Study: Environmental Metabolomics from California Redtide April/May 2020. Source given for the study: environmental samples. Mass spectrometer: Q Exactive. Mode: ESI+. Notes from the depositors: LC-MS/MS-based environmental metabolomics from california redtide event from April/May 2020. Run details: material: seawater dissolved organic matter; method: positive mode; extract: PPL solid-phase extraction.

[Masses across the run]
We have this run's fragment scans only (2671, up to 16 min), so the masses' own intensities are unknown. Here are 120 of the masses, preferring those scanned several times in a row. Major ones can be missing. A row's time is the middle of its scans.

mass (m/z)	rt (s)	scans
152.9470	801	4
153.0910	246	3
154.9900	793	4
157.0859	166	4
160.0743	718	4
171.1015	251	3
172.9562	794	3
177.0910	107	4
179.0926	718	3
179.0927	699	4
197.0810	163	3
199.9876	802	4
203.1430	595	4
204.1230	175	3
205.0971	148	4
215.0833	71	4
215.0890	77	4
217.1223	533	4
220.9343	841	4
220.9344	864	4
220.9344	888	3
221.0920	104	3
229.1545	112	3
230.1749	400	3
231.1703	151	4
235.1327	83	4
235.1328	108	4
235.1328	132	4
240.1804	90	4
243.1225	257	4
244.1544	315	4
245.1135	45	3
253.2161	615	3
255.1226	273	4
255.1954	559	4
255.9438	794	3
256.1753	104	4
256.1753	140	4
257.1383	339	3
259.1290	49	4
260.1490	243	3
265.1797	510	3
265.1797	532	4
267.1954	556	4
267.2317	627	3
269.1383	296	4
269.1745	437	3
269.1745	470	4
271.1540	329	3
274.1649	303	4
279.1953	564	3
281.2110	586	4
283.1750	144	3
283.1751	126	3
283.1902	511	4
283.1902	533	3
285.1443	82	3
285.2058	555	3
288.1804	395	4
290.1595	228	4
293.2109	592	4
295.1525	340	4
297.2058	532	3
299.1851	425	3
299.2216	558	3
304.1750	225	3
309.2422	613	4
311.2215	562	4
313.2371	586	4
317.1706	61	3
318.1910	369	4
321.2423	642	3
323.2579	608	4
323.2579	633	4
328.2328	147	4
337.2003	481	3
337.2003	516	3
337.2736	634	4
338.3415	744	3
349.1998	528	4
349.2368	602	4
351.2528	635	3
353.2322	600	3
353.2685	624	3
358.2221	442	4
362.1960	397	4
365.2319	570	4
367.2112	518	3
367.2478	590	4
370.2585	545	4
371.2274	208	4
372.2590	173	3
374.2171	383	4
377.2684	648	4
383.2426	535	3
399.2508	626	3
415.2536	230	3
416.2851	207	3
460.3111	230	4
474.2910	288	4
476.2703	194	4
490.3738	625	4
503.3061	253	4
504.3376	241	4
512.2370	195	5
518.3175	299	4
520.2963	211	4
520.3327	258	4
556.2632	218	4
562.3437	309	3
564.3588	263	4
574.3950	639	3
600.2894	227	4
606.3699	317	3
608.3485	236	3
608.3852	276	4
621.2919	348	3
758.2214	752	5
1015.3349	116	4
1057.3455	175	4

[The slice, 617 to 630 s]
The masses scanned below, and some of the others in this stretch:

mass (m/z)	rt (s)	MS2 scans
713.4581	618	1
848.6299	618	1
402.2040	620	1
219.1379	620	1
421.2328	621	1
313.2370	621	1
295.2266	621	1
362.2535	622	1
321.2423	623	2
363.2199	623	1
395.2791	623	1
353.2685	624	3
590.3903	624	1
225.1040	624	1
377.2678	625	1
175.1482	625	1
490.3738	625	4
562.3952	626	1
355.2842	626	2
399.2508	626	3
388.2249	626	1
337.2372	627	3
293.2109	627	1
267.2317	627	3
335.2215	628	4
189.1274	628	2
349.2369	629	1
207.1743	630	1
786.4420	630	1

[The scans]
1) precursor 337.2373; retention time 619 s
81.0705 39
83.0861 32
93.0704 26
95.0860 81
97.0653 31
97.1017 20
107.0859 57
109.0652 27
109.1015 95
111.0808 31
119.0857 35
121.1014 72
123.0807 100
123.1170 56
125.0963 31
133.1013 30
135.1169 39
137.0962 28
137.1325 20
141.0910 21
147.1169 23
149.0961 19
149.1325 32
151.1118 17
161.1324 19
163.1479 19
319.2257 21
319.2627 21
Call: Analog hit: FA 18:2;O3 | [M+H-2H2O]+ | delta +44.0262 | +C2H4O. Ion formula C20H33O4+. The link is tentative.
Fragment ions: 161.1324 C12H17+ (loss of C8H16O4); 151.1118 C10H15O+ (loss of C10H18O3); 149.1325 C11H17+ (loss of C9H16O4); 141.0910 C8H13O2+ (loss of C12H20O2); 125.0963 C8H13O+; 119.0857 C9H11+; 111.0808 C7H11O+; 109.1015 C8H13+; 109.0652 C7H9O+; 107.0859 C8H11+; 97.1017 C7H13+; 97.0653 C6H9O+; 95.0860 C7H11+; 93.0704 C7H9+; 83.0861 C6H11+; 81.0705 C6H9+

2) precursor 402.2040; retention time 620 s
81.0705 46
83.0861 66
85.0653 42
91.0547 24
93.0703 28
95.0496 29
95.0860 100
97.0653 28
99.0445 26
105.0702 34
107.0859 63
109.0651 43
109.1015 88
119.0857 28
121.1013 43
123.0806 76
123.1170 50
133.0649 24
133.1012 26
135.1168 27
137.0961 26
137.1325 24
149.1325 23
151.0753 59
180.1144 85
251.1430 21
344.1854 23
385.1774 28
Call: Low-mass fragments fit 149.1325 C11H17+, 137.1325 C10H17+, 133.0649 C9H9O+, 119.0857 C9H11+, 109.1015 C8H13+, 109.0651 C7H9O+, 107.0859 C8H11+, 105.0702 C8H9+, 99.0445 C5H7O2+, 97.0653 C6H9O+, 95.0860 C7H11+, 95.0496 C6H7O+, 93.0703 C7H9+, 91.0547 C7H7+, 85.0653 C5H9O+, 83.0861 C6H11+, 81.0705 C6H9+. Often a marker: 91.0547 (benzyl or tropylium); isomers are possible.

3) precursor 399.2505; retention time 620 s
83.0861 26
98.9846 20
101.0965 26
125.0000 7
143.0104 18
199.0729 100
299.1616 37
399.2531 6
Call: [M+H]+ of C18H39O7P, probably Tri(butoxyethyl)phosphate, CCCCOCCOP(=O)(OCCOCCCC)OCCOCCCC. Estimated probability 0.89. Class: Organic phosphoric acids and derivatives.
Fragment ions: 399.2531 precursor; 199.0729 C6H16O5P+; 143.0104 C2H8O5P+; 125.0000 C2H6O4P+; 101.0965 C6H13O+ (*CCOCCCC); 98.9846 H4O4P+; 83.0861 C6H11+
Ranked candidates for C18H39O7P [M+H]+: Tri(butoxyethyl)phosphate, CCCCOCCOP(=O)(OCCOCCCC)OCCOCCCC 0.89; not listed 0.11

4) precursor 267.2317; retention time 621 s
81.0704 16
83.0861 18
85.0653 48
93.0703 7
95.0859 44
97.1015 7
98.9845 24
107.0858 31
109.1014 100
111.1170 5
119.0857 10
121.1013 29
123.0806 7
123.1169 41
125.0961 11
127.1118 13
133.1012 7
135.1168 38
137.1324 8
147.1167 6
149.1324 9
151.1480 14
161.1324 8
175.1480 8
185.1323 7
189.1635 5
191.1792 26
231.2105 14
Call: Ion C17H31O2+, likely [M+H]+ of C17H30O2; structure open. Estimated probability 0.80.
Fragment ions: 231.2105 C17H27+ (loss of 2 H2O); 191.1792 C14H23+ (loss of C3H8O2); 189.1635 C14H21+; 151.1480 C11H19+ (loss of C6H12O2); 149.1324 C11H17+ (loss of C6H14O2); 137.1324 C10H17+ (loss of C7H14O2); 127.1118 C8H15O+ (loss of C9H16O); 125.0961 C8H13O+ (loss of C9H18O); 119.0857 C9H11+; 111.1170 C8H15+ (loss of C9H16O2); 109.1014 C8H13+ (loss of C9H18O2); 107.0858 C8H11+ (loss of C9H20O2); 97.1015 C7H13+ (loss of C10H18O2); 95.0859 C7H11+ (loss of C10H20O2); 93.0703 C7H9+ (loss of C10H22O2); 85.0653 C5H9O+ (loss of C12H22O); 83.0861 C6H11+ (loss of C11H20O2); 81.0704 C6H9+ (loss of C11H22O2)

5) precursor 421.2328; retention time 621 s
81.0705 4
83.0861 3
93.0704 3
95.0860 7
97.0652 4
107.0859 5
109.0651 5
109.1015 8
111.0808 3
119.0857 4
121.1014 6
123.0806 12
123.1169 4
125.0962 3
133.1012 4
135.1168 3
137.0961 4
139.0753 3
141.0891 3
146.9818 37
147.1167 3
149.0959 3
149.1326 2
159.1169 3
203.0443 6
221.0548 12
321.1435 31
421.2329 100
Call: [M+Na]+ of C18H39O7P, probably Tri(butoxyethyl)phosphate, CCCCOCCOP(=O)(OCCOCCCC)OCCOCCCC. Estimated probability 0.77.
Fragment ions: 421.2329 precursor; 221.0548 C6H15NaO5P+; 203.0443 C6H13NaO4P+; 159.1169 C12H15+; 149.1326 C11H17+; 146.9818 C2H5NaO4P+; 141.0891 C6H14NaO2+; 139.0753 C8H11O2+; 125.0962 C8H13O+; 119.0857 C9H11+; 111.0808 C7H11O+; 109.1015 C8H13+; 109.0651 C7H9O+; 107.0859 C8H11+; 97.0652 C6H9O+; 95.0860 C7H11+; 93.0704 C7H9+; 83.0861 C6H11+; 81.0705 C6H9+
Ranked candidates for C18H39O7P [M+Na]+: Tri(butoxyethyl)phosphate, CCCCOCCOP(=O)(OCCOCCCC)OCCOCCCC 0.77; tris(6-hydroxyhexyl) phosphate, O=P(OCCCCCCO)(OCCCCCCO)OCCCCCCO 0.08; tris[2-(2-methylpropoxy)ethyl] phosphate, CC(C)COCCOP(=O)(OCCOCC(C)C)OCCOCC(C)C 0.05; not listed 0.10

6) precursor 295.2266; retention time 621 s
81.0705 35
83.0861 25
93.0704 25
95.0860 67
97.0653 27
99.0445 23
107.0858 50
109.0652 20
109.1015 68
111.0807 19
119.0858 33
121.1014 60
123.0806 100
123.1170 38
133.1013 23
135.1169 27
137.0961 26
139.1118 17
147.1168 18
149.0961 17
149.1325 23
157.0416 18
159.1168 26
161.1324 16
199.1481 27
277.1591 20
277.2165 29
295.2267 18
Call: Composition C18H31O3+; not identified further. Estimated probability 1.00.
Fragment ions: 295.2267 precursor; 277.2165 C18H29O2+ (loss of H2O); 199.1481 C15H19+; 161.1324 C12H17+ (loss of C6H14O3); 159.1168 C12H15+; 149.1325 C11H17+ (loss of C7H14O3); 139.1118 C9H15O+ (loss of C9H16O2); 119.0858 C9H11+ (loss of C9H20O3); 111.0807 C7H11O+ (loss of C11H20O2); 109.1015 C8H13+ (loss of C10H18O3); 109.0652 C7H9O+ (loss of C11H22O2); 107.0858 C8H11+ (loss of C10H20O3); 99.0445 C5H7O2+ (loss of C13H24O); 97.0653 C6H9O+ (loss of C12H22O2); 95.0860 C7H11+; 93.0704 C7H9+; 83.0861 C6H11+; 81.0705 C6H9+

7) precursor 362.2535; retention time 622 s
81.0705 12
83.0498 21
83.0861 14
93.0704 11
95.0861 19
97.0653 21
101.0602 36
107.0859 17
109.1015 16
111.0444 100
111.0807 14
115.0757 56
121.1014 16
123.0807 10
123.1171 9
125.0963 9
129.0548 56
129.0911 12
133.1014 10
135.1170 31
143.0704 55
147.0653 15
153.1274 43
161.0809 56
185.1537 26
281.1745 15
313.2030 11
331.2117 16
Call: Ion C18H36NO6+, likely [M+NH4]+ of C18H32O6; structure open. Estimated probability 0.97.
Fragment ions: 331.2117 C17H31O6+ (loss of CH5N); 185.1537 C11H21O2+ (loss of C7H15NO4); 161.0809 C7H13O4+; 153.1274 C10H17O+; 147.0653 C6H11O4+; 143.0704 C7H11O3+; 129.0911 C7H13O2+; 129.0548 C6H9O3+; 125.0963 C8H13O+; 115.0757 C6H11O2+; 111.0807 C7H11O+; 111.0444 C6H7O2+; 109.1015 C8H13+; 107.0859 C8H11+; 101.0602 C5H9O2+; 97.0653 C6H9O+; 95.0861 C7H11+; 93.0704 C7H9+; 83.0861 C6H11+; 83.0498 C5H7O+; 81.0705 C6H9+

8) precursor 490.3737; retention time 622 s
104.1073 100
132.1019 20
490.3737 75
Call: Likely LDGCC 16:0, CCCCCCCCCCCCCCCC(=O)OCC(O)COC(OCC[N+](C)(C)C)C(=O)[O-] or a close isomer (C26H51NO7, [M+H]+). Estimated probability 0.84.
Fragment ions: 490.3737 precursor; 132.1019 C6H14NO2+; 104.1073 C5H14NO+

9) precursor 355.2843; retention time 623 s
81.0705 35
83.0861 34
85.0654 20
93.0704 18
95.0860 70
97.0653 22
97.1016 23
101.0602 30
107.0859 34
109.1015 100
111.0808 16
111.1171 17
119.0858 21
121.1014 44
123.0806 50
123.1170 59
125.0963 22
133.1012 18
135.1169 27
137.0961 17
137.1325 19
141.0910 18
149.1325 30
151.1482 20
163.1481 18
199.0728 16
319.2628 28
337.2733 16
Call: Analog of FA 20:2; mass difference +46.0055, +CH2O2. Likely C21H38O4, observed as [M+H]+. The scaffold is a hypothesis.
Fragment ions: 163.1481 C12H19+ (loss of C9H20O4); 151.1482 C11H19+; 149.1325 C11H17+; 141.0910 C8H13O2+; 137.1325 C10H17+; 119.0858 C9H11+; 111.1171 C8H15+; 111.0808 C7H11O+; 109.1015 C8H13+; 107.0859 C8H11+; 97.1016 C7H13+; 97.0653 C6H9O+; 95.0860 C7H11+; 93.0704 C7H9+; 85.0654 C5H9O+; 83.0861 C6H11+; 81.0705 C6H9+

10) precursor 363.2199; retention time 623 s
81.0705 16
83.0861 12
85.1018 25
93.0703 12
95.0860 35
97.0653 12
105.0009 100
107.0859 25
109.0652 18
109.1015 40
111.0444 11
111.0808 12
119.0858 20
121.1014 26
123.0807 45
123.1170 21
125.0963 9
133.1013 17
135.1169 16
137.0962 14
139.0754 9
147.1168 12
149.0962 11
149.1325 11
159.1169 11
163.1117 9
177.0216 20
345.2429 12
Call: Low-mass fragments fit 159.1169 C12H15+, 149.1325 C11H17+, 125.0963 C8H13O+, 119.0858 C9H11+, 111.0808 C7H11O+, 111.0444 C6H7O2+, 109.1015 C8H13+, 109.0652 C7H9O+, 107.0859 C8H11+, 97.0653 C6H9O+, 95.0860 C7H11+, 93.0703 C7H9+, 85.1018 C6H13+, 83.0861 C6H11+, 81.0705 C6H9+. Formula candidates: C18H35O5S+, score 0.23.

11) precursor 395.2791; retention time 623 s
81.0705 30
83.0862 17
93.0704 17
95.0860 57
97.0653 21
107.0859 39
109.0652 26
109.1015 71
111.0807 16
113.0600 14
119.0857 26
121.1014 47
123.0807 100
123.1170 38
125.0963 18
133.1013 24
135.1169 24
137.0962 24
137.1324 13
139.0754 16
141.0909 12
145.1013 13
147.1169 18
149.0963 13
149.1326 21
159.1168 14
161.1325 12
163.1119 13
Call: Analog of MG 18:3; mass difference +42.0106, +C2H2O. Formula C23H38O5, [M+H]+. The formula is firmer than the structure.
Fragment ions: 163.1119 C11H15O+; 161.1325 C12H17+; 159.1168 C12H15+; 149.1326 C11H17+; 145.1013 C11H13+; 141.0909 C8H13O2+; 137.1324 C10H17+; 125.0963 C8H13O+; 119.0857 C9H11+; 113.0600 C6H9O2+; 111.0807 C7H11O+; 109.1015 C8H13+; 109.0652 C7H9O+; 107.0859 C8H11+; 97.0653 C6H9O+; 95.0860 C7H11+; 93.0704 C7H9+; 83.0862 C6H11+; 81.0705 C6H9+

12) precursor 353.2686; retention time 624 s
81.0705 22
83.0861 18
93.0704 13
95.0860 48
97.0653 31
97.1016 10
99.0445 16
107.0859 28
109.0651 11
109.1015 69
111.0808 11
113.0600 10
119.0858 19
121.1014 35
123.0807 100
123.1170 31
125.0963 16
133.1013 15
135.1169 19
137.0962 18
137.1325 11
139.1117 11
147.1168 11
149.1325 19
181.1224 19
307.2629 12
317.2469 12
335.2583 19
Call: Ion C21H37O4+, likely [M+H]+ of C21H36O4; structure open. Estimated probability 0.75.
Fragment ions: 335.2583 C21H35O3+ (loss of H2O); 181.1224 C11H17O2+ (loss of C10H20O2); 149.1325 C11H17+; 139.1117 C9H15O+; 137.1325 C10H17+; 125.0963 C8H13O+; 119.0858 C9H11+; 113.0600 C6H9O2+; 111.0808 C7H11O+; 109.1015 C8H13+; 109.0651 C7H9O+; 107.0859 C8H11+; 99.0445 C5H7O2+; 97.1016 C7H13+; 97.0653 C6H9O+; 95.0860 C7H11+; 93.0704 C7H9+; 83.0861 C6H11+; 81.0705 C6H9+

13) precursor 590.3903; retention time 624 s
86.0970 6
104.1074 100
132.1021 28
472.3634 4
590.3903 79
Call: Low-mass fragments fit 132.1021 C6H14NO2+, 104.1074 C5H14NO+, 86.0970 C5H12N+. Often a marker: 104.1074 (choline); isomers are possible. Formula candidates: C30H56NO10+, score 0.78.

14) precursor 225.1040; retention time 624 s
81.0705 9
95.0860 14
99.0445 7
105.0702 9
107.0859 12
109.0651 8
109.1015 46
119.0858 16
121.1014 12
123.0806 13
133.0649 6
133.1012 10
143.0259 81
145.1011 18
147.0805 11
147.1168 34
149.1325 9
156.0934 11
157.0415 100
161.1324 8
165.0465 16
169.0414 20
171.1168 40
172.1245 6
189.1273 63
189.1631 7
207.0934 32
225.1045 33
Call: Ion C13H18ClO+, likely [M+H]+ of C13H17ClO; structure open. Estimated probability 0.89.
Fragment ions: 225.1045 precursor; 207.0934 C13H16Cl+ (loss of H2O); 189.1273 C13H17O+ (loss of HCl); 171.1168 C13H15+; 169.0414 C9H10ClO+ (loss of C4H8); 165.0465 C10H10Cl+ (loss of C3H8O); 161.1324 C12H17+ (loss of CHClO); 157.0415 C8H10ClO+ (loss of C5H8); 149.1325 C11H17+ (loss of C2HClO); 147.0805 C10H11O+ (loss of C3H7Cl); 145.1011 C11H13+ (loss of C2H5ClO); 143.0259 C7H8ClO+ (loss of C6H10); 133.0649 C9H9O+ (loss of C4H9Cl); 119.0858 C9H11+ (loss of C4H7ClO); 109.1015 C8H13+ (loss of C5H5ClO); 109.0651 C7H9O+ (loss of C6H9Cl); 107.0859 C8H11+ (loss of C5H7ClO); 105.0702 C8H9+ (loss of C5H9ClO); 95.0860 C7H11+ (loss of C6H7ClO); 81.0705 C6H9+ (loss of C7H9ClO)

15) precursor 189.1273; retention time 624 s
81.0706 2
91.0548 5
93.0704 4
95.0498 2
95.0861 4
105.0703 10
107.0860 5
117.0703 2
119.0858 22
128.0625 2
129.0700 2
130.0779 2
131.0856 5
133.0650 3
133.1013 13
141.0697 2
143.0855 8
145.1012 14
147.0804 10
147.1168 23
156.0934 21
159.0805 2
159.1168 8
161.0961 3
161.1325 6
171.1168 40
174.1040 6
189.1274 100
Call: Composition C13H17O+; not identified further. Estimated probability 1.00.
Fragment ions: 189.1274 precursor; 174.1040 C12H14O+•; 171.1168 C13H15+ (loss of H2O); 161.1325 C12H17+ (loss of CO); 161.0961 C11H13O+ (loss of C2H4); 159.1168 C12H15+ (loss of CH2O); 159.0805 C11H11O+ (loss of C2H6); 156.0934 C12H12+•; 147.0804 C10H11O+ (loss of C3H6); 145.1012 C11H13+ (loss of C2H4O); 143.0855 C11H11+ (loss of C2H6O); 141.0697 C11H9+; 133.0650 C9H9O+ (loss of C4H8); 131.0856 C10H11+ (loss of C3H6O); 129.0700 C10H9+ (loss of C3H8O); 119.0858 C9H11+ (loss of C4H6O); 117.0703 C9H9+ (loss of C4H8O); 107.0860 C8H11+ (loss of C5H6O); 105.0703 C8H9+ (loss of C5H8O); 95.0861 C7H11+ (loss of C6H6O); 95.0498 C6H7O+ (loss of C7H10); 93.0704 C7H9+ (loss of C6H8O); 91.0548 C7H7+ (loss of C6H10O); 81.0706 C6H9+ (loss of C7H8O)

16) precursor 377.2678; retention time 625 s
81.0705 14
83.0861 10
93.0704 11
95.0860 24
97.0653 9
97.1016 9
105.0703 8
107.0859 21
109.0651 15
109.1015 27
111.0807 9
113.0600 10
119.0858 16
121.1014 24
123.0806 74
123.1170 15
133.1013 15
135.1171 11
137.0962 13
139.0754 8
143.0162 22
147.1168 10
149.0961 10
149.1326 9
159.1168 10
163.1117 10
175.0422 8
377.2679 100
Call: Elutes with scan 11, and the two masses fit one molecule, C23H38O5, as [M+H]+ there and [M+H-H2O]+ here. So this ion is probably C23H37O4+.
Fragment ions: 377.2679 precursor; 163.1117 C11H15O+; 159.1168 C12H15+; 149.1326 C11H17+; 139.0754 C8H11O2+; 119.0858 C9H11+; 111.0807 C7H11O+; 109.1015 C8H13+; 109.0651 C7H9O+; 107.0859 C8H11+; 105.0703 C8H9+; 97.1016 C7H13+; 97.0653 C6H9O+; 95.0860 C7H11+; 93.0704 C7H9+; 83.0861 C6H11+; 81.0705 C6H9+

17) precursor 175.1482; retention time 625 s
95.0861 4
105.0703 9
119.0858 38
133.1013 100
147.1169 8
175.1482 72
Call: Composition C13H19+; not identified further. Estimated probability 1.00.
Fragment ions: 175.1482 precursor; 119.0858 C9H11+ (loss of C4H8); 105.0703 C8H9+ (loss of C5H10); 95.0861 C7H11+ (loss of C6H8)

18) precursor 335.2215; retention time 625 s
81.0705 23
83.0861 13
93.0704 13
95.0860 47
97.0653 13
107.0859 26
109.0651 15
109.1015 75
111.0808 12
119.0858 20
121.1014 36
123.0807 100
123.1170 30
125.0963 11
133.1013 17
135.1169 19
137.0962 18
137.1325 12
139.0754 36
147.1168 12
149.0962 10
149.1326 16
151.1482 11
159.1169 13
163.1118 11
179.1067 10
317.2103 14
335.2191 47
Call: Composition C20H31O4+; not identified further. Estimated probability 0.98.
Fragment ions: 335.2191 precursor; 179.1067 C11H15O2+ (loss of C9H16O2); 163.1118 C11H15O+ (loss of C9H16O3); 159.1169 C12H15+ (loss of C8H16O4); 151.1482 C11H19+ (loss of C9H12O4); 149.1326 C11H17+ (loss of C9H14O4); 139.0754 C8H11O2+ (loss of C12H20O2); 137.1325 C10H17+ (loss of C10H14O4); 125.0963 C8H13O+; 119.0858 C9H11+; 111.0808 C7H11O+; 109.1015 C8H13+; 109.0651 C7H9O+; 107.0859 C8H11+; 97.0653 C6H9O+; 95.0860 C7H11+; 93.0704 C7H9+; 83.0861 C6H11+; 81.0705 C6H9+

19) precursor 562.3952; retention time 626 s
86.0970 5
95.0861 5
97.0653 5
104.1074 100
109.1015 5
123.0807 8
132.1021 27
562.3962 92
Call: Ion formula probably C29H56NO9+. This ion alone may not settle the call. Estimated probability 0.80.
Fragment ions: 562.3962 precursor; 132.1021 C6H14NO2+; 109.1015 C8H13+; 104.1074 C5H14NO+; 97.0653 C6H9O+; 95.0861 C7H11+; 86.0970 C5H12N+

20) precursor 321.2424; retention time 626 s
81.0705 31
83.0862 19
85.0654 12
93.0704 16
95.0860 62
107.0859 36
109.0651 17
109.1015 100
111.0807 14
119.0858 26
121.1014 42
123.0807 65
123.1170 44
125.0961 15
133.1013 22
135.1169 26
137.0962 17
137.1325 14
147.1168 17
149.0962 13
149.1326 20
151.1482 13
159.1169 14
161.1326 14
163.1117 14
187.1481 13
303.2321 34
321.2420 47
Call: Composition C20H33O3+; not identified further. Estimated probability 1.00.
Fragment ions: 321.2420 precursor; 303.2321 C20H31O2+ (loss of H2O); 187.1481 C14H19+ (loss of C6H14O3); 163.1117 C11H15O+ (loss of C9H18O2); 161.1326 C12H17+ (loss of C8H16O3); 159.1169 C12H15+ (loss of C8H18O3); 151.1482 C11H19+ (loss of C9H14O3); 149.1326 C11H17+ (loss of C9H16O3); 137.1325 C10H17+ (loss of C10H16O3); 125.0961 C8H13O+ (loss of C12H20O2); 119.0858 C9H11+; 111.0807 C7H11O+; 109.1015 C8H13+; 109.0651 C7H9O+; 107.0859 C8H11+; 95.0860 C7H11+; 93.0704 C7H9+; 85.0654 C5H9O+; 83.0862 C6H11+; 81.0705 C6H9+

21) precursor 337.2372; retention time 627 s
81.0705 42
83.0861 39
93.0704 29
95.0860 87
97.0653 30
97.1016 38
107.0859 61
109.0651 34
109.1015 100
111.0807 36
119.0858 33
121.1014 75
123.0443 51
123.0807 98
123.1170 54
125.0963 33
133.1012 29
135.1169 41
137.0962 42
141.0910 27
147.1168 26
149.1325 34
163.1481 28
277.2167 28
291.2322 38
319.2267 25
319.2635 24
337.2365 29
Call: Composition C20H33O4+; not identified further. Estimated probability 1.00.
Fragment ions: 337.2365 precursor; 291.2322 C19H31O2+ (loss of CH2O2); 277.2167 C18H29O2+ (loss of C2H4O2); 163.1481 C12H19+ (loss of C8H14O4); 149.1325 C11H17+ (loss of C9H16O4); 141.0910 C8H13O2+ (loss of C12H20O2); 125.0963 C8H13O+; 123.0443 C7H7O2+; 119.0858 C9H11+; 111.0807 C7H11O+; 109.1015 C8H13+; 109.0651 C7H9O+; 107.0859 C8H11+; 97.1016 C7H13+; 97.0653 C6H9O+; 95.0860 C7H11+; 93.0704 C7H9+; 83.0861 C6H11+; 81.0705 C6H9+

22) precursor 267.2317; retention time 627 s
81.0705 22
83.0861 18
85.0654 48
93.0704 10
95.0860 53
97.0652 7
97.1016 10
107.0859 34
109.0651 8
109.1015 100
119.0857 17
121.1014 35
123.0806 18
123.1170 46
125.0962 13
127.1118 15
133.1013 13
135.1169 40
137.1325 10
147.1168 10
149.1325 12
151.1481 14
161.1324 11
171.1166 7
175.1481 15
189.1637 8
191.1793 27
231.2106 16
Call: Ion C17H31O2+, likely [M+H]+ of C17H30O2; structure open. Estimated probability 0.80.
Fragment ions: 231.2106 C17H27+ (loss of 2 H2O); 191.1793 C14H23+ (loss of C3H8O2); 189.1637 C14H21+; 151.1481 C11H19+ (loss of C6H12O2); 149.1325 C11H17+ (loss of C6H14O2); 137.1325 C10H17+ (loss of C7H14O2); 127.1118 C8H15O+ (loss of C9H16O); 125.0962 C8H13O+ (loss of C9H18O); 119.0857 C9H11+; 109.1015 C8H13+ (loss of C9H18O2); 109.0651 C7H9O+ (loss of C10H22O); 107.0859 C8H11+ (loss of C9H20O2); 97.1016 C7H13+ (loss of C10H18O2); 97.0652 C6H9O+ (loss of C11H22O); 95.0860 C7H11+ (loss of C10H20O2); 93.0704 C7H9+ (loss of C10H22O2); 85.0654 C5H9O+ (loss of C12H22O); 83.0861 C6H11+ (loss of C11H20O2); 81.0705 C6H9+ (loss of C11H22O2)

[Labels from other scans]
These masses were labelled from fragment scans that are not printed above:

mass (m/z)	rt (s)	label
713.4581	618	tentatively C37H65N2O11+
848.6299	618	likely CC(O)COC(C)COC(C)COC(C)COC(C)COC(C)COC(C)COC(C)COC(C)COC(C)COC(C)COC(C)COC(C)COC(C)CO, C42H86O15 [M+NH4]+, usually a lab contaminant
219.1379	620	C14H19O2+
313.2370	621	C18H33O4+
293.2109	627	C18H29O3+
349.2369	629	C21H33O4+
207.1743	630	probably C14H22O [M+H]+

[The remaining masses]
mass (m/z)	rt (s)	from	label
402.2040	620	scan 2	unlabelled
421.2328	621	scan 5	likely Tri(butoxyethyl)phosphate, C18H39O7P [M+Na]+, usually a lab contaminant
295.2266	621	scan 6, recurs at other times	C18H31O3+ (perhaps background, or a peak's tail)
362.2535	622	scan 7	probably C18H32O6 [M+NH4]+
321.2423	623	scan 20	C20H33O3+
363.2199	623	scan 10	unlabelled
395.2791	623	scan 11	probably C23H38O5 [M+H]+
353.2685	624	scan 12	probably C21H36O4 [M+H]+
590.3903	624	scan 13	unlabelled
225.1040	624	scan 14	probably C13H17ClO [M+H]+
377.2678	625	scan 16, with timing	probably [M+H-H2O]+ of the molecule that gives 395.2791 (C23H38O5)
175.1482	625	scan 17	C13H19+
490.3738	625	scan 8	likely LDGCC 16:0 or an isomer, C26H51NO7 [M+H]+
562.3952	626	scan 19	tentatively C29H56NO9+
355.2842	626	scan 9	probably C21H38O4 [M+H]+
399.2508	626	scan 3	likely Tri(butoxyethyl)phosphate, C18H39O7P [M+H]+, usually a lab contaminant
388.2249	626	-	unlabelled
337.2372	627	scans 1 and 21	C20H33O4+
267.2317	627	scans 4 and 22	probably C17H30O2 [M+H]+
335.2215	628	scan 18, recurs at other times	C20H31O4+ (perhaps background, or a peak's tail)
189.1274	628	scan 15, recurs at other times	C13H17O+ (perhaps background, or a peak's tail)
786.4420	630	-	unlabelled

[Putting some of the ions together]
- At 623 s, 2 masses probably come from one molecule, C23H38O5: 395.2791 [M+H]+ and 377.2678 [M+H-H2O]+.